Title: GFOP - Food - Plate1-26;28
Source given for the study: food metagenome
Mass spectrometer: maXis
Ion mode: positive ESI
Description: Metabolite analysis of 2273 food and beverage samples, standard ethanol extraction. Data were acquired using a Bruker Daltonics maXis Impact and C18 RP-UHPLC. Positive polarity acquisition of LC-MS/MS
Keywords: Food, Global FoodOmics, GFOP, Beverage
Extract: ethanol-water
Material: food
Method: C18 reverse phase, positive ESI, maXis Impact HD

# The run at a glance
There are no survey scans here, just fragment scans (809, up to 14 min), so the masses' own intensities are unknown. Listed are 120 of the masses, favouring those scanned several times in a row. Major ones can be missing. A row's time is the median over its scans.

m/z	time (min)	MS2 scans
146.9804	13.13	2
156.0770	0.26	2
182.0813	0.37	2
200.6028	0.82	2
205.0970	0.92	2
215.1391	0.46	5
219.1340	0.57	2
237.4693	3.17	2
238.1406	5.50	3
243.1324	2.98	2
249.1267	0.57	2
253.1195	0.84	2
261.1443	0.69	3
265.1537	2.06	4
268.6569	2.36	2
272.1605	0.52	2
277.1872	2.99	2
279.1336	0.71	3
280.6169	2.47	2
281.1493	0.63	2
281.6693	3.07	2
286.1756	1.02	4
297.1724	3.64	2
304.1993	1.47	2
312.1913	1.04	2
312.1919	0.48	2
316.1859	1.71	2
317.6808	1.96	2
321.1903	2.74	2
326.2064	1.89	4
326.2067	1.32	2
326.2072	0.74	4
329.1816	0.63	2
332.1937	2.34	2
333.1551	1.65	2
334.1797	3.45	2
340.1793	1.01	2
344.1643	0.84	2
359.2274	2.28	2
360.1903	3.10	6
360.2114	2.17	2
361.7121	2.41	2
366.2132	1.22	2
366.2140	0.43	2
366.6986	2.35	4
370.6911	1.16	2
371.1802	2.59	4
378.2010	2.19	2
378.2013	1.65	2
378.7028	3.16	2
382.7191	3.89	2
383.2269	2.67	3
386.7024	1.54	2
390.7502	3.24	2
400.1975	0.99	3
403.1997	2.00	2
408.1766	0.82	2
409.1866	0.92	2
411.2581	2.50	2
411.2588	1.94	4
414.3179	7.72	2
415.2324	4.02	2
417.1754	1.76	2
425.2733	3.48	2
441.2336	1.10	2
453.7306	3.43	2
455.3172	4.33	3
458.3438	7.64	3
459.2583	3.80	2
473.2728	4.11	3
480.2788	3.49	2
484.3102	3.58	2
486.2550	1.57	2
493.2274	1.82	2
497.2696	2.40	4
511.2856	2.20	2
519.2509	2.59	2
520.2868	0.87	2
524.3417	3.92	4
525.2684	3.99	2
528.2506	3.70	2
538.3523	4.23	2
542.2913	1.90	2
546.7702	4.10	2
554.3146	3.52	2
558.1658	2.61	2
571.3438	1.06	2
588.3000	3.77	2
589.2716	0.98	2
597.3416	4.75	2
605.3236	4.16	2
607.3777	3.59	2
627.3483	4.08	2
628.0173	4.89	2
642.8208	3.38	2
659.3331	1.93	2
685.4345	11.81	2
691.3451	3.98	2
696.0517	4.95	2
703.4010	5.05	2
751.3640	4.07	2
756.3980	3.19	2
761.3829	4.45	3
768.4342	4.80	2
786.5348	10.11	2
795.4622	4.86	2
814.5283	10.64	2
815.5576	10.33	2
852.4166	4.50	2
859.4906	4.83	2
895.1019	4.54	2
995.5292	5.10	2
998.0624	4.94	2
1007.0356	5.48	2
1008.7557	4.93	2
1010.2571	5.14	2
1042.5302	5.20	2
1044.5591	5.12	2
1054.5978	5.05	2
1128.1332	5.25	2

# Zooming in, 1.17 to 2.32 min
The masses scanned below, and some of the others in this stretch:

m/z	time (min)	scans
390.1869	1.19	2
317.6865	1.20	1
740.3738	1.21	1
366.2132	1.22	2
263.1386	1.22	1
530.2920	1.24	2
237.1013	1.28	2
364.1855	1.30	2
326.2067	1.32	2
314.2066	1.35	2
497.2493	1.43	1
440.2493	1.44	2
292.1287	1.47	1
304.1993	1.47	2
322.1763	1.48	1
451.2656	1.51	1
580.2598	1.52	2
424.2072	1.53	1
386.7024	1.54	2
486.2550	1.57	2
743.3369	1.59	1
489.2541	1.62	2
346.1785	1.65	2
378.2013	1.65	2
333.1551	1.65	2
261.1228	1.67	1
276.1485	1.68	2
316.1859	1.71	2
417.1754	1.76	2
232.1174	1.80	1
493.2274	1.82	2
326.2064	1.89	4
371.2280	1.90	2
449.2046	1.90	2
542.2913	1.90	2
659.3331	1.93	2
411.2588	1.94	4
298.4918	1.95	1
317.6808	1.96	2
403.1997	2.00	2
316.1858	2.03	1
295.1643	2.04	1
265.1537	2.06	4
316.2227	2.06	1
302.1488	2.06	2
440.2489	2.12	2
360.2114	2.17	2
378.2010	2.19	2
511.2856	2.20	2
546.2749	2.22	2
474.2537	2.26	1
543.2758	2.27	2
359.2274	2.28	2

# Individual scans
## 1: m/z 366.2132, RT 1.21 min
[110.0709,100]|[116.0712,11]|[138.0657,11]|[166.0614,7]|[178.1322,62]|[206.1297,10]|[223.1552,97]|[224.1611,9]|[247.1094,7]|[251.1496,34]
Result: Likely formula C17H27N5O4 ([M+H]+, ion C17H28N5O4+).
Fragment ions:
  110.0709: C5H8N3+
  116.0712: C5H10NO2+
  138.0657: C6H8N3O+
  166.0614: C7H8N3O2+
  178.1322: C10H16N3+
  223.1552: C11H19N4O+
  251.1496: C12H19N4O2+
Structure candidates for C17H27N5O4 [M+H]+, most likely first:
  CC(C)CC(NC(=O)C(N)Cc1cnc[nH]1)C(=O)N1CCCC1C(=O)O, p=44%
  CCC(C)C(NC(=O)C(N)Cc1cnc[nH]1)C(=O)N1CCCC1C(=O)O, p=16%
  other, p=40%

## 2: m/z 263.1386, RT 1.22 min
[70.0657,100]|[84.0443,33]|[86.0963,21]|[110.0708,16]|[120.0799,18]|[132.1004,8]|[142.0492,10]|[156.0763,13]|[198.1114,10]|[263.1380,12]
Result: Tentatively Prolylyphenylalanine, O=C(O)C(Cc1ccccc1)NC(=O)C1CCCN1 or a related isomer (C14H18N2O3, [M+H]+).
Fragment ions:
  70.0657: C4H8N+
  84.0443: C4H6NO+
  86.0963: C5H12N+
  132.1004: C6H14NO2+
  142.0492: C6H8NO3+
  198.1114: C10H16NO3+
  263.1380: C14H19N2O3+ precursor

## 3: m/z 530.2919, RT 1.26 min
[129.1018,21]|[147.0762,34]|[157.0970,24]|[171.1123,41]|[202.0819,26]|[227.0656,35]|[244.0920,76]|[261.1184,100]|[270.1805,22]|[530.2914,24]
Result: Tentatively CCC(C)C(N)C(=O)NCC(=O)NC(C(=O)NC(CC(N)=O)C(=O)NC(CCC(N)=O)C(=O)O)C(C)C or a related isomer (C22H39N7O8, [M+H]+). Likely class: Polypeptides.
Fragment ions:
  129.1018: C6H13N2O+
  147.0762: C5H11N2O3+
  157.0970: C7H13N2O2+
  171.1123: C8H15N2O2+
  261.1184: C9H17N4O5+
  270.1805: C13H24N3O3+
  530.2914: C22H40N7O8+ precursor
Structure candidates for C22H39N7O8 [M+H]+, most likely first:
  CCC(C)C(N)C(=O)NCC(=O)NC(C(=O)NC(CC(N)=O)C(=O)NC(CCC(N)=O)C(=O)O)C(C)C, p=14%
  CC(C)CC(N)C(=O)NCC(=O)NC(C(=O)NC(CC(N)=O)C(=O)NC(CCC(N)=O)C(=O)O)C(C)C (in silico), p=3%
  other, p=83%

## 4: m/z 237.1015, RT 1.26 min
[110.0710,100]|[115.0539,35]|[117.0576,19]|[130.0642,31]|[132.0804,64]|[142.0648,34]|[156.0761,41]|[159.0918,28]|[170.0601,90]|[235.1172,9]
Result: Candidate ion formulas, none certain: C15H13N2O+, score 0.90. If right, neutral C15H12N2O, [M+H]+. If C15H13N2O+: fragment formulas: 170.0601 C11H8NO+, 142.0648 C10H8N+, 132.0804 C9H10N+, 130.0642 C9H8N+, 115.0539 C9H7+. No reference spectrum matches.

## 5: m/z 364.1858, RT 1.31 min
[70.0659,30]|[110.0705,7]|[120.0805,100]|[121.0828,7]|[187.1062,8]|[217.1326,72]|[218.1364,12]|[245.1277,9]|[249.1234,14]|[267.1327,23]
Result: Tentatively Pro-Phe-Thr, CC(O)C(NC(=O)C(Cc1ccccc1)NC(=O)C1CCCN1)C(=O)O or a related isomer (C18H25N3O5, [M+H]+).
Fragment ions:
  70.0659: C4H8N+
  110.0705: C5H8N3+
  187.1062: C8H15N2O3+
  217.1326: C13H17N2O+
  245.1277: C14H17N2O2+
  249.1234: C13H17N2O3+
  267.1327: C13H19N2O4+
Structure candidates for C18H25N3O5 [M+H]+, most likely first:
  Pro-Phe-Thr, CC(O)C(NC(=O)C(Cc1ccccc1)NC(=O)C1CCCN1)C(=O)O, p=38%
  other, p=62%

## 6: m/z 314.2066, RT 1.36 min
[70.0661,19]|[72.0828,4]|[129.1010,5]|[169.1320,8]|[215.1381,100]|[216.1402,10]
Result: Tentatively Val-Pro-Val, CC(C)C(N)C(=O)N1CCCC1C(=O)NC(C(=O)O)C(C)C or a related isomer (C15H27N3O4, [M+H]+).
Fragment ions:
  70.0661: C4H8N+
  129.1010: C6H13N2O+
  169.1320: C9H17N2O+
  215.1381: C10H19N2O3+

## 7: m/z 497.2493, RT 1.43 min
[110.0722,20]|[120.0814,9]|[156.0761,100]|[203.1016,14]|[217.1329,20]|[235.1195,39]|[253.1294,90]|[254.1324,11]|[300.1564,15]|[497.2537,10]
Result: No confident formula. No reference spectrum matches.

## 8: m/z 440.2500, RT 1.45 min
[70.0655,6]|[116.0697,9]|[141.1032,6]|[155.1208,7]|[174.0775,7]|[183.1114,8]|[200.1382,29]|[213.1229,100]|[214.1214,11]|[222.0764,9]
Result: Likely formula C20H33N5O6 ([M+H]+, ion C20H34N5O6+).
Fragment ions:
  70.0655: C4H8N+
  116.0697: C5H10NO2+
  174.0775: C8H8N5+
  183.1114: C9H15N2O2+
  200.1382: C9H18N3O2+
  213.1229: C10H17N2O3+
  214.1214: C14H16NO+
Structure candidates for C20H33N5O6 [M+H]+, most likely first:
  CCC(C)C(NC(=O)C(N)CC(N)=O)C(=O)N1CCCC1C(=O)N1CCCC1C(=O)O (in silico), p=13%
  other, p=87%

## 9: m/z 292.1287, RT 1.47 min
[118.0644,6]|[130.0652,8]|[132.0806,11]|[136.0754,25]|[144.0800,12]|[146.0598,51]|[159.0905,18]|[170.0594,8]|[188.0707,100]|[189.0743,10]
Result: Ion formula C14H18N3O4+; adduct and structure open. Likely class: Carboxylic acids and derivatives.
Fragment ions:
  118.0644: C8H8N+
  130.0652: C9H8N+
  132.0806: C9H10N+
  136.0754: C8H10NO+
  144.0800: C10H10N+
  146.0598: C9H8NO+
  159.0905: C10H11N2+
  170.0594: C11H8NO+
  188.0707: C11H10NO2+

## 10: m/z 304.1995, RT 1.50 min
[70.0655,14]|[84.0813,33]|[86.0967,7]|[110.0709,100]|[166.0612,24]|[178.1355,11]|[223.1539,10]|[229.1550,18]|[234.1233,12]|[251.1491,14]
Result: Low-mass fragments fit 86.0967 C5H12N+, 84.0813 C5H10N+, 70.0655 C4H8N+. Often a marker: 84.0813 (lysine or pipecolate immonium); isomers are possible. No confident formula. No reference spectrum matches.

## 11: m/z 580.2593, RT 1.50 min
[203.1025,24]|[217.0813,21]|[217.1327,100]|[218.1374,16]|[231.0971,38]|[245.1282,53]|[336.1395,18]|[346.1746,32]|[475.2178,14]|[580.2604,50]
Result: No confident formula. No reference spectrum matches.

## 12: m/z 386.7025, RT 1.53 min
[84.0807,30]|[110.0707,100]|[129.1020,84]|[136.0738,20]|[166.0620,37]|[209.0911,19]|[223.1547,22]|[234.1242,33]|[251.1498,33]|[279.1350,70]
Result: Low-mass fragments fit 84.0807 C5H10N+. Often a marker: 84.0807 (lysine or pipecolate immonium); isomers are possible. No confident formula. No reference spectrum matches.

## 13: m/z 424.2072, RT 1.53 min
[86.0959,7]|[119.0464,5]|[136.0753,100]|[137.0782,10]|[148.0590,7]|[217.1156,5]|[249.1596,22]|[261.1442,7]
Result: Likely formula C20H29N3O7 ([M+H]+, ion C20H30N3O7+).
Fragment ions:
  86.0959: C5H12N+
  136.0753: C8H10NO+
  148.0590: C5H10NO4+
  249.1596: C14H21N2O2+
  261.1442: C11H21N2O5+
Structure candidates for C20H29N3O7 [M+H]+, most likely first:
  Tyr-Leu-Glu, CC(C)CC(NC(=O)C(N)Cc1ccc(O)cc1)C(=O)NC(CCC(=O)O)C(=O)O, p=49%
  Tyr-Ile-Glu, CCC(C)C(NC(=O)C(N)Cc1ccc(O)cc1)C(=O)NC(CCC(=O)O)C(=O)O, p=5%
  other, p=46%

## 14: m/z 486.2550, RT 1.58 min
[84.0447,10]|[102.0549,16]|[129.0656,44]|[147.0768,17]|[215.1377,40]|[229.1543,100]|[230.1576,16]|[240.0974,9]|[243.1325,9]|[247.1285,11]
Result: Ion formula C21H36N5O8+; adduct and structure open.
Fragment ions:
  84.0447: C4H6NO+
  102.0549: C4H8NO2+
  129.0656: C5H9N2O2+
  147.0768: C5H11N2O3+
  215.1377: C10H19N2O3+
  229.1543: C11H21N2O3+
  240.0974: C10H14N3O4+
  243.1325: C11H19N2O4+
  247.1285: C10H19N2O5+

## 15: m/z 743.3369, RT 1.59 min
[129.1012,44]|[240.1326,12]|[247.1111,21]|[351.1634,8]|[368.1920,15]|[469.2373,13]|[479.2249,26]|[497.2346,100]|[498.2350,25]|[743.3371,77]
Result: Likely formula C31H50N8O11S ([M+H]+, ion C31H51N8O11S+).
Fragment ions:
  129.1012: C6H13N2O+
  240.1326: C11H18N3O3+
  743.3371: C31H51N8O11S+ precursor
Structure candidates for C31H50N8O11S [M+H]+, most likely first:
  CSCCC(NC(=O)C1CCCN1C(=O)C(CCC(=O)O)NC(=O)C(CCCCN)NC(=O)C(CCC(N)=O)NC(=O)C1CCC(=O)N1)C(=O)O (in silico), p=17%
  other, p=83%

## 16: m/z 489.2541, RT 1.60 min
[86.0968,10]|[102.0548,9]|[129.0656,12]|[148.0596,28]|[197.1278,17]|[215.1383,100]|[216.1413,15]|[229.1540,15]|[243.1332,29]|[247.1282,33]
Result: Ion formula C21H37N4O9+; adduct and structure open.
Fragment ions:
  86.0968: C5H12N+
  102.0548: C4H8NO2+
  129.0656: C5H9N2O2+
  148.0596: C5H10NO4+
  197.1278: C10H17N2O2+
  215.1383: C10H19N2O3+
  229.1540: C11H21N2O3+
  243.1332: C11H19N2O4+
  247.1282: C10H19N2O5+

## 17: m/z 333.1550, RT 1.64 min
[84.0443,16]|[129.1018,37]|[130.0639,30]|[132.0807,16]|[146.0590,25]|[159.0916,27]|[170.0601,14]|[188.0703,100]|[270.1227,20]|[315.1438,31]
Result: Tentatively Glutaminyl-tryptophan, NC(=O)CCC(N)C(=O)NC(Cc1c[nH]c2ccccc12)C(=O)O or a related isomer (C16H20N4O4, [M+H]+).
Fragment ions:
  84.0443: C4H6NO+
  129.1018: C6H13N2O+
  130.0639: C9H8N+
  132.0807: C9H10N+
  146.0590: C9H8NO+
  159.0916: C10H11N2+
  170.0601: C11H8NO+
  188.0703: C11H10NO2+
  270.1227: C15H16N3O2+
  315.1438: C16H19N4O3+

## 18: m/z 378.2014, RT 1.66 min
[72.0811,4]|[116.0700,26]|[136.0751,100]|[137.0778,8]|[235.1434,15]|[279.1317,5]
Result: Likely Tyr-Val-Pro, CC(C)C(NC(=O)C(N)Cc1ccc(O)cc1)C(=O)N1CCCC1C(=O)O or a close isomer (C19H27N3O5, [M+H]+). Likely class: Carboxylic acids and derivatives.
Fragment ions:
  72.0811: C4H10N+
  116.0700: C5H10NO2+
  136.0751: C8H10NO+
  235.1434: C13H19N2O2+
  279.1317: C14H19N2O4+

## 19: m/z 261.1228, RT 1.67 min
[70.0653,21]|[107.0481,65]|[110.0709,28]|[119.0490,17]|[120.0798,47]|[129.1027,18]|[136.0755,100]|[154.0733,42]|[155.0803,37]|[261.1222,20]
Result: Level 3: C14H16N2O3 | [M+H]+ | cyclo(tyrosyl-prolyl) or isomer | O=C1C(Cc2ccc(O)cc2)N=C(O)C2CCCN12.
Fragment ions:
  70.0653: C4H8N+
  107.0481: C7H7O+
  119.0490: C8H7O+
  136.0755: C8H10NO+
  154.0733: C7H10N2O2+•
  155.0803: C7H11N2O2+
  261.1222: C14H17N2O3+ precursor

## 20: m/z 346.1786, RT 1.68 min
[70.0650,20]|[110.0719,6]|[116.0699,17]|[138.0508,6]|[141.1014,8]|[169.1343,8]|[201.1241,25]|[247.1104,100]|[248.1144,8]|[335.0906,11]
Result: Likely formula C15H27N3O4S ([M+H]+, ion C15H28N3O4S+).
Fragment ions:
  70.0650: C4H8N+
  110.0719: C5H8N3+
  116.0699: C5H10NO2+
  141.1014: C7H13N2O+
  169.1343: C9H17N2O+
  201.1241: C9H17N2O3+
  247.1104: C10H19N2O3S+
Structure candidates for C15H27N3O4S [M+H]+, most likely first:
  Val-Met-Pro, CSCCC(NC(=O)C(N)C(C)C)C(=O)N1CCCC1C(=O)O, p=7%
  Val-Pro-Met, CSCCC(NC(=O)C1CCCN1C(=O)C(N)C(C)C)C(=O)O, p=7%
  other, p=86%

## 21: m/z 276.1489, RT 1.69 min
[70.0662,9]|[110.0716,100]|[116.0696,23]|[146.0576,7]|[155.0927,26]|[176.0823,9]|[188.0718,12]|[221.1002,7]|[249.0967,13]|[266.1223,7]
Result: No confident formula. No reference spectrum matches.

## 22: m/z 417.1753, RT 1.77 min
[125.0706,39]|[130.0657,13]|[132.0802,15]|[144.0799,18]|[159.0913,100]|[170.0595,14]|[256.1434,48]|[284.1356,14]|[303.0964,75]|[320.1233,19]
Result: Likely O=C(O)CC(NC(=O)C(Cc1c[nH]c2ccccc12)NC(=O)C1CCCN1)C(=O)O or a close isomer (C20H24N4O6, [M+H]+).
Fragment ions:
  125.0706: C6H9N2O+
  130.0657: C9H8N+
  132.0802: C9H10N+
  144.0799: C10H10N+
  159.0913: C10H11N2+
  170.0595: C11H8NO+
  256.1434: C15H18N3O+
  284.1356: C13H20N2O5+•
  303.0964: C15H15N2O5+
  320.1233: C15H18N3O5+

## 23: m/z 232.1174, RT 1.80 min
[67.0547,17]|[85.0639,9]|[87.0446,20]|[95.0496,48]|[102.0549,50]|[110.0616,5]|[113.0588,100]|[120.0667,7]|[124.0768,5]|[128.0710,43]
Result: Likely formula C10H17NO5 ([M+H]+, ion C10H18NO5+).
Fragment ions:
  67.0547: C5H7+
  85.0639: C5H9O+
  87.0446: C4H7O2+
  95.0496: C6H7O+
  102.0549: C4H8NO2+
  113.0588: C6H9O2+
  128.0710: C6H10NO2+
Structure candidates for C10H17NO5 [M+H]+, most likely first:
  CC(=CC(=O)N(O)CCCC(=O)O)CCO (in silico), p=18%
  other, p=82%

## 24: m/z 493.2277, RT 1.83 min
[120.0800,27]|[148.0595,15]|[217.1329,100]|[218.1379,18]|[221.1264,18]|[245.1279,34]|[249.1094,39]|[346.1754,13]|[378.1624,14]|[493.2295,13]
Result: Likely formula C23H32N4O8 ([M+H]+, ion C23H33N4O8+).
Fragment ions:
  148.0595: C5H10NO4+
  217.1329: C13H17N2O+
  221.1264: C12H17N2O2+
  245.1279: C14H17N2O2+
  346.1754: C18H24N3O4+
  378.1624: C18H24N3O6+
  493.2295: C23H33N4O8+ precursor
Structure candidates for C23H32N4O8 [M+H]+, most likely first:
  CC(O)C(NC(=O)C(Cc1ccccc1)NC(=O)C1CCCN1)C(=O)NC(CCC(=O)O)C(=O)O (in silico), p=20%
  other, p=80%

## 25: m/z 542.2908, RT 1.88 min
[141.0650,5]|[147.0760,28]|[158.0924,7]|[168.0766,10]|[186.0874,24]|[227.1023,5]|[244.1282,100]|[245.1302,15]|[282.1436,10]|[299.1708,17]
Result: Likely formula C23H39N7O8 ([M+H]+, ion C23H40N7O8+). Likely class: Polypeptides.
Fragment ions:
  141.0650: C6H9N2O2+
  147.0760: C5H11N2O3+
  158.0924: C6H12N3O2+
  168.0766: C7H10N3O2+
  186.0874: C7H12N3O3+
Structure candidates for C23H39N7O8 [M+H]+, most likely first:
  CC(C)CC(NC(=O)CNC(=O)C(N)CCC(N)=O)C(=O)N1CCCC1C(=O)NC(CCC(N)=O)C(=O)O (in silico), p=10%
  CCC(C)C(NC(=O)CNC(=O)C(N)CCC(N)=O)C(=O)N1CCCC1C(=O)NC(CCC(N)=O)C(=O)O (in silico), p=3%
  other, p=87%

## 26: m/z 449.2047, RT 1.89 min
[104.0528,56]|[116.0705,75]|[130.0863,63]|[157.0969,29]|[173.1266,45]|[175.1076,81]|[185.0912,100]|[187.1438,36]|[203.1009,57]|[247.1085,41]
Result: Tentatively CSCCC(NC(=O)C(NC(=O)C(N)C(C)O)C(C)O)C(=O)N1CCCC1C(=O)O or a related isomer (C18H32N4O7S, [M+H]+). Likely class: Carboxylic acids and derivatives.
Fragment ions:
  104.0528: C4H10NS+
  116.0705: C5H10NO2+
  130.0863: C6H12NO2+
  157.0969: C7H13N2O2+
  173.1266: C8H17N2O2+
  175.1076: C7H15N2O3+
  185.0912: C8H13N2O3+
  187.1438: C9H19N2O2+
  203.1009: C8H15N2O4+
  247.1085: C10H19N2O3S+

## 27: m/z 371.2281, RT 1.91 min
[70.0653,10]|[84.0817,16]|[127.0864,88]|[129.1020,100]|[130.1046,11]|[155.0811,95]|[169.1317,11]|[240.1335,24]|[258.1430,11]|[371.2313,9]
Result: Ion formula C17H31N4O5+; adduct and structure open. A better scan would help confirm this.
Fragment ions:
  70.0653: C4H8N+
  84.0817: C5H10N+
  127.0864: C6H11N2O+
  129.1020: C6H13N2O+
  155.0811: C7H11N2O2+
  169.1317: C9H17N2O+
  240.1335: C11H18N3O3+
  258.1430: C11H20N3O4+
  371.2313: C17H31N4O5+ precursor
Structure candidates, most likely first:
  Glu-Lys-Leu, CC(C)CC(NC(=O)C(CCCCN)NC(=O)C(N)CCC(=O)O)C(=O)O as [M+H-H2O]+, p=4%
  CC(C)CC(NC(=O)C(CCCCN)NC(=O)C1CCC(=O)N1)C(=O)O as [M+H]+ (in silico), p=3%
  Glu-Lys-Ile, CCC(C)C(NC(=O)C(CCCCN)NC(=O)C(N)CCC(=O)O)C(=O)O as [M+H-H2O]+, p=3%
  other, p=90%

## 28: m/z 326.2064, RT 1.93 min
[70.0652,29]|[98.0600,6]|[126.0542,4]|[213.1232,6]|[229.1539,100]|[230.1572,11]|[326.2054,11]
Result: Tentatively Pro-Pro-Ile, CCC(C)C(NC(=O)C1CCCN1C(=O)C1CCCN1)C(=O)O or a related isomer (C16H27N3O4, [M+H]+). Likely class: Polypeptides.
Fragment ions:
  70.0652: C4H8N+
  98.0600: C5H8NO+
  126.0542: C6H8NO2+
  213.1232: C10H17N2O3+
  229.1539: C11H21N2O3+
  326.2054: C16H28N3O4+ precursor
Structure candidates for C16H27N3O4 [M+H]+, most likely first:
  Pro-Pro-Ile, CCC(C)C(NC(=O)C1CCCN1C(=O)C1CCCN1)C(=O)O, p=10%
  Pro-Pro-Leu, CC(C)CC(NC(=O)C1CCCN1C(=O)C1CCCN1)C(=O)O, p=8%
  other, p=82%

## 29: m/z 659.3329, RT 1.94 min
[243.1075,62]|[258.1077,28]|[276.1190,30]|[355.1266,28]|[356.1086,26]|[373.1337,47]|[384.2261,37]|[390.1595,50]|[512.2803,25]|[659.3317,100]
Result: Likely formula C27H46N8O11 ([M+H]+, ion C27H47N8O11+).
Fragment ions:
  373.1337: C14H21N4O8+
  384.2261: C22H30N3O3+
  659.3317: C27H47N8O11+ precursor
Structure candidates for C27H46N8O11 [M+H]+, most likely first:
  CCC(C)C(N)C(=O)NCC(=O)NC(C(=O)NC(CC(N)=O)C(=O)NC(CCC(N)=O)C(=O)NC(CCC(=O)O)C(=O)O)C(C)C (in silico), p=16%
  other, p=84%

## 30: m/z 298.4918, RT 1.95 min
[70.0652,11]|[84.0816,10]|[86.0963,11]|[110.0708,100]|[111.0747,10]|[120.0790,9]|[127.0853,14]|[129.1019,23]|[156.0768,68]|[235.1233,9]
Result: Low-mass fragments fit 86.0963 C5H12N+, 84.0816 C5H10N+, 70.0652 C4H8N+. No confident formula. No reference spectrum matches.

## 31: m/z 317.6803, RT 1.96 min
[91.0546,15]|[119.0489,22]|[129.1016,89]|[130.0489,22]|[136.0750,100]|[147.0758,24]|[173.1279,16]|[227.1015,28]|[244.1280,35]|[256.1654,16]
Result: Low-mass fragments fit 91.0546 C7H7+. Often a marker: 91.0546 (benzyl or tropylium); isomers are possible. No confident formula. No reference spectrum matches.

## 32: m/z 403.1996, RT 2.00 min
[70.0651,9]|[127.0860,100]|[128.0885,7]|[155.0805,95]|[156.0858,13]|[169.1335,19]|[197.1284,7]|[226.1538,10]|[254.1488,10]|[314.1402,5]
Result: Likely formula C17H30N4O5S ([M+H]+, ion C17H31N4O5S+).
Fragment ions:
  70.0651: C4H8N+
  127.0860: C6H11N2O+
  155.0805: C7H11N2O2+
  169.1335: C9H17N2O+
  197.1284: C10H17N2O2+
  226.1538: C11H20N3O2+
  254.1488: C12H20N3O3+
  314.1402: C15H24NO4S+
Structure candidates for C17H30N4O5S [M+H]+, most likely first:
  CSCCC(NC(=O)C(NC(=O)C1CCCN1C(=O)CN)C(C)C)C(=O)O (in silico), p=20%
  other, p=80%

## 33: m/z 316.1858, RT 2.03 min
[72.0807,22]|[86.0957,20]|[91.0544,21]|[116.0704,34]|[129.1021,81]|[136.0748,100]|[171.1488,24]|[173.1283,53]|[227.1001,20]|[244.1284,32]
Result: Likely formula C14H25N3O5 ([M+H]+, ion C14H26N3O5+).
Fragment ions:
  72.0807: C4H10N+
  86.0957: C5H12N+
  91.0544: C7H7+
  116.0704: C5H10NO2+
  129.1021: C6H13N2O+
  136.0748: C8H10NO+
  171.1488: C9H19N2O+
  173.1283: C8H17N2O2+
  244.1284: C10H18N3O4+

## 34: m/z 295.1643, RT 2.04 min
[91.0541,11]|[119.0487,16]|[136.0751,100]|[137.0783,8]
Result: Neutral formula C15H22N2O4 ([M+H]+); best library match H-Tyr-Leu-OH, SMILES CC(C)CC(NC(=O)C(N)Cc1ccc(O)cc1)C(=O)O. The isomer H-Tyr-Ile-OH (CCC(C)C(NC(=O)C(N)Cc1ccc(O)cc1)C(=O)O) fits about as well.
Fragment ions:
  91.0541: C7H7+
  119.0487: C8H7O+
  136.0751: C8H10NO+

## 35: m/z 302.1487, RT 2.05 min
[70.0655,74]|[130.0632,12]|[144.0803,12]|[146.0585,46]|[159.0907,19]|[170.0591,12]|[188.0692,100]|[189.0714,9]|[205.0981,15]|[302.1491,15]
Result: Ion formula C16H20N3O3+; adduct and structure open.
Fragment ions:
  70.0655: C4H8N+
  144.0803: C10H10N+
  146.0585: C9H8NO+
  159.0907: C10H11N2+
  170.0591: C11H8NO+
  188.0692: C11H10NO2+
  205.0981: C11H13N2O2+
  302.1491: C16H20N3O3+ precursor

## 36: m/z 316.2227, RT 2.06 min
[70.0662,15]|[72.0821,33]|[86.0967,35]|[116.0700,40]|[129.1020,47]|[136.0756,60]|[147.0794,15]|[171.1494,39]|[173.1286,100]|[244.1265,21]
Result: Ion formula probably C15H30N3O4+.
Fragment ions:
  86.0967: C5H12N+
  116.0700: C5H10NO2+
  129.1020: C6H13N2O+
  136.0756: C8H10NO+
  147.0794: C10H11O+
  171.1494: C9H19N2O+
  173.1286: C8H17N2O2+
  244.1265: C10H18N3O4+
Structure candidates for C15H29N3O4 [M+H]+, most likely first:
  CC(C)C(N)C(=O)NC(C(=O)NC(C(=O)O)C(C)C)C(C)C, p=15%
  Ile-Ala-Ile, CCC(C)C(N)C(=O)NC(C)C(=O)NC(C(=O)O)C(C)CC, p=7%
  other, p=78%

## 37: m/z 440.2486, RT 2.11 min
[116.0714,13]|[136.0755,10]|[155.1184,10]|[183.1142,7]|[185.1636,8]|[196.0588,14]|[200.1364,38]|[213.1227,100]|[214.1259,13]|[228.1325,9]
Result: Likely formula C20H33N5O6 ([M+H]+, ion C20H34N5O6+).
Fragment ions:
  116.0714: C5H10NO2+
  136.0755: C8H10NO+
  155.1184: C8H15N2O+
  185.1636: C10H21N2O+
  196.0588: C9H10NO4+
  213.1227: C10H17N2O3+
  228.1325: C10H18N3O3+
Structure candidates for C20H33N5O6 [M+H]+, most likely first:
  CCC(C)C(NC(=O)C(N)CC(N)=O)C(=O)N1CCCC1C(=O)N1CCCC1C(=O)O (in silico), p=13%
  other, p=87%

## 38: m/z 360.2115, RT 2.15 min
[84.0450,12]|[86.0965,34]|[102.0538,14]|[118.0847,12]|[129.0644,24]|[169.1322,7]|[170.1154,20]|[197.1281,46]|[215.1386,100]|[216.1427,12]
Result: Likely formula C16H29N3O6 ([M+H]+, ion C16H30N3O6+).
Fragment ions:
  84.0450: C4H6NO+
  86.0965: C5H12N+
  102.0538: C4H8NO2+
  118.0847: C5H12NO2+
  129.0644: C5H9N2O2+
  169.1322: C9H17N2O+
  197.1281: C10H17N2O2+
  215.1386: C10H19N2O3+
Structure candidates for C16H29N3O6 [M+H]+, most likely first:
  Glu-Ile-Val, CCC(C)C(NC(=O)C(N)CCC(=O)O)C(=O)NC(C(=O)O)C(C)C, p=12%
  Glu-Leu-Val, CC(C)CC(NC(=O)C(N)CCC(=O)O)C(=O)NC(C(=O)O)C(C)C, p=8%
  other, p=80%

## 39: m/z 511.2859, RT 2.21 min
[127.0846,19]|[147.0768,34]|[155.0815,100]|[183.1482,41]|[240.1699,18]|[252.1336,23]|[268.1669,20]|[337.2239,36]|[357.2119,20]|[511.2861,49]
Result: No confident formula. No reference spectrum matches.

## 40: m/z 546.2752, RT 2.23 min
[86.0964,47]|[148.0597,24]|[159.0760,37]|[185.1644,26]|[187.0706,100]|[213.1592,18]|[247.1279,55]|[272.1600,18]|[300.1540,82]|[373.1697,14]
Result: Likely formula C23H39N5O10 ([M+H]+, ion C23H40N5O10+).
Fragment ions:
  86.0964: C5H12N+
  148.0597: C5H10NO4+
  159.0760: C6H11N2O3+
  185.1644: C10H21N2O+
  187.0706: C7H11N2O4+
  213.1592: C11H21N2O2+
  247.1279: C10H19N2O5+
  272.1600: C12H22N3O4+
  300.1540: C13H22N3O5+
  373.1697: C15H25N4O7+

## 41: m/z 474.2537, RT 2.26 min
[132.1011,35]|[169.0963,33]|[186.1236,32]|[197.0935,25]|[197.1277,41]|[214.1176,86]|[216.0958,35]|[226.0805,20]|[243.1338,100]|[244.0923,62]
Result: Likely formula C20H35N5O8 ([M+H]+, ion C20H36N5O8+).
Fragment ions:
  132.1011: C6H14NO2+
  169.0963: C8H13N2O2+
  186.1236: C8H16N3O2+
  197.0935: C12H11N3+•
  197.1277: C10H17N2O2+
  214.1176: C9H16N3O3+
  216.0958: C8H14N3O4+
  226.0805: C9H12N3O4+
  243.1338: C11H19N2O4+
  244.0923: C9H14N3O5+
Structure candidates for C20H35N5O8 [M+H]+, most likely first:
  CC(C)CC(NC(=O)C(CCC(=O)O)NC(=O)C(CC(N)=O)NC(=O)C(N)C(C)C)C(=O)O (in silico), p=11%
  CCC(C)C(NC(=O)C(CCC(=O)O)NC(=O)C(CC(N)=O)NC(=O)C(N)C(C)C)C(=O)O (in silico), p=4%
  other, p=85%

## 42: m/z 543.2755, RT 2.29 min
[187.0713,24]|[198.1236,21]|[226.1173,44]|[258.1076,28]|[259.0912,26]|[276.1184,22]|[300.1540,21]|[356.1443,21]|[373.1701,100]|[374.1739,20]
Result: Likely formula C23H38N6O9 ([M+H]+, ion C23H39N6O9+).
Fragment ions:
  198.1236: C9H16N3O2+
  226.1173: C10H16N3O3+
  258.1076: C10H16N3O5+
  276.1184: C10H18N3O6+
  300.1540: C13H22N3O5+
  356.1443: C15H22N3O7+
  373.1701: C15H25N4O7+
Structure candidates for C23H38N6O9 [M+H]+, most likely first:
  CCC(C)C(NC(=O)CN)C(=O)N1CCCC1C(=O)NC(CCC(N)=O)C(=O)NC(CCC(=O)O)C(=O)O (in silico), p=12%
  CC(C)CC(NC(=O)CN)C(=O)N1CCCC1C(=O)NC(CCC(N)=O)C(=O)NC(CCC(=O)O)C(=O)O (in silico), p=9%
  other, p=79%

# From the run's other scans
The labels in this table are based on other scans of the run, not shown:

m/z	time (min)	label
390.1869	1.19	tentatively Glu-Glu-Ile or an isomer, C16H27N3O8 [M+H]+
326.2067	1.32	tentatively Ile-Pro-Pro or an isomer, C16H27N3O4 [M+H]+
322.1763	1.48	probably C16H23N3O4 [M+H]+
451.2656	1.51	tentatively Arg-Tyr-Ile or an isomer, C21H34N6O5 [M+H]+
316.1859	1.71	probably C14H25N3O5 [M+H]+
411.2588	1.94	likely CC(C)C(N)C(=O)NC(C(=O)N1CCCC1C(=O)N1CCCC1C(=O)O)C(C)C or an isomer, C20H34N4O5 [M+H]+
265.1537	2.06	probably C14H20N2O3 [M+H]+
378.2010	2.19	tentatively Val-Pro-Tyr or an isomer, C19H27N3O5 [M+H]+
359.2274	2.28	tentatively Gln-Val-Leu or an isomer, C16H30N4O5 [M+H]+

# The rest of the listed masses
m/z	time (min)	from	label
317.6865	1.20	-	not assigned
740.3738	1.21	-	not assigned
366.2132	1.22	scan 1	probably C17H27N5O4 [M+H]+
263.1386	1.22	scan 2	tentatively Prolylyphenylalanine or an isomer, C14H18N2O3 [M+H]+
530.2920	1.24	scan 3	tentatively CCC(C)C(N)C(=O)NCC(=O)NC(C(=O)NC(CC(N)=O)C(=O)NC(CCC(N)=O)C(=O)O)C(C)C or an isomer, C22H39N7O8 [M+H]+
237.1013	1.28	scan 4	not assigned
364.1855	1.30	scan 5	tentatively Pro-Phe-Thr or an isomer, C18H25N3O5 [M+H]+
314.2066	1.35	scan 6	tentatively Val-Pro-Val or an isomer, C15H27N3O4 [M+H]+
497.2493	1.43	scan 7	not assigned
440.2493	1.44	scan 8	probably C20H33N5O6 [M+H]+
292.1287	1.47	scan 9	C14H18N3O4+
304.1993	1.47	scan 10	not assigned
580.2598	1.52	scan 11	not assigned
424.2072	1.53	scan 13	probably C20H29N3O7 [M+H]+
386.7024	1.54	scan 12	not assigned
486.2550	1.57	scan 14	C21H36N5O8+
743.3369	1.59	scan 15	probably C31H50N8O11S [M+H]+
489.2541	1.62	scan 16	C21H37N4O9+
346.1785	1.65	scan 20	probably C15H27N3O4S [M+H]+
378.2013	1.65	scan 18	likely Tyr-Val-Pro or an isomer, C19H27N3O5 [M+H]+
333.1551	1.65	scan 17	tentatively Glutaminyl-tryptophan or an isomer, C16H20N4O4 [M+H]+
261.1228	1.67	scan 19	tentatively cyclo(tyrosyl-prolyl) or an isomer, C14H16N2O3 [M+H]+
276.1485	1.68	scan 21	not assigned
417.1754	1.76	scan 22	likely O=C(O)CC(NC(=O)C(Cc1c[nH]c2ccccc12)NC(=O)C1CCCN1)C(=O)O or an isomer, C20H24N4O6 [M+H]+
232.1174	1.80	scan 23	probably C10H17NO5 [M+H]+
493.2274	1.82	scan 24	probably C23H32N4O8 [M+H]+
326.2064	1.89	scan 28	tentatively Pro-Pro-Ile or an isomer, C16H27N3O4 [M+H]+
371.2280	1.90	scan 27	probably C17H31N4O5+
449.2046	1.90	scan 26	tentatively CSCCC(NC(=O)C(NC(=O)C(N)C(C)O)C(C)O)C(=O)N1CCCC1C(=O)O or an isomer, C18H32N4O7S [M+H]+
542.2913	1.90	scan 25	probably C23H39N7O8 [M+H]+
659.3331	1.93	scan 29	probably C27H46N8O11 [M+H]+
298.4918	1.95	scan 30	not assigned
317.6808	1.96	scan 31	not assigned
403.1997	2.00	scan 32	probably C17H30N4O5S [M+H]+
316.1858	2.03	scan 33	probably C14H25N3O5 [M+H]+
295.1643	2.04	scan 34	putatively H-Tyr-Leu-OH or an isomer, C15H22N2O4 [M+H]+
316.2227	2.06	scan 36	tentatively C15H30N3O4+
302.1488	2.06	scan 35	C16H20N3O3+
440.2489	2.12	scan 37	probably C20H33N5O6 [M+H]+
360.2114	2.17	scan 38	probably C16H29N3O6 [M+H]+
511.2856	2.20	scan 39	not assigned
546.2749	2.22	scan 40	probably C23H39N5O10 [M+H]+
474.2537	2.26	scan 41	probably C20H35N5O8 [M+H]+
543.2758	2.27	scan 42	probably C23H38N6O9 [M+H]+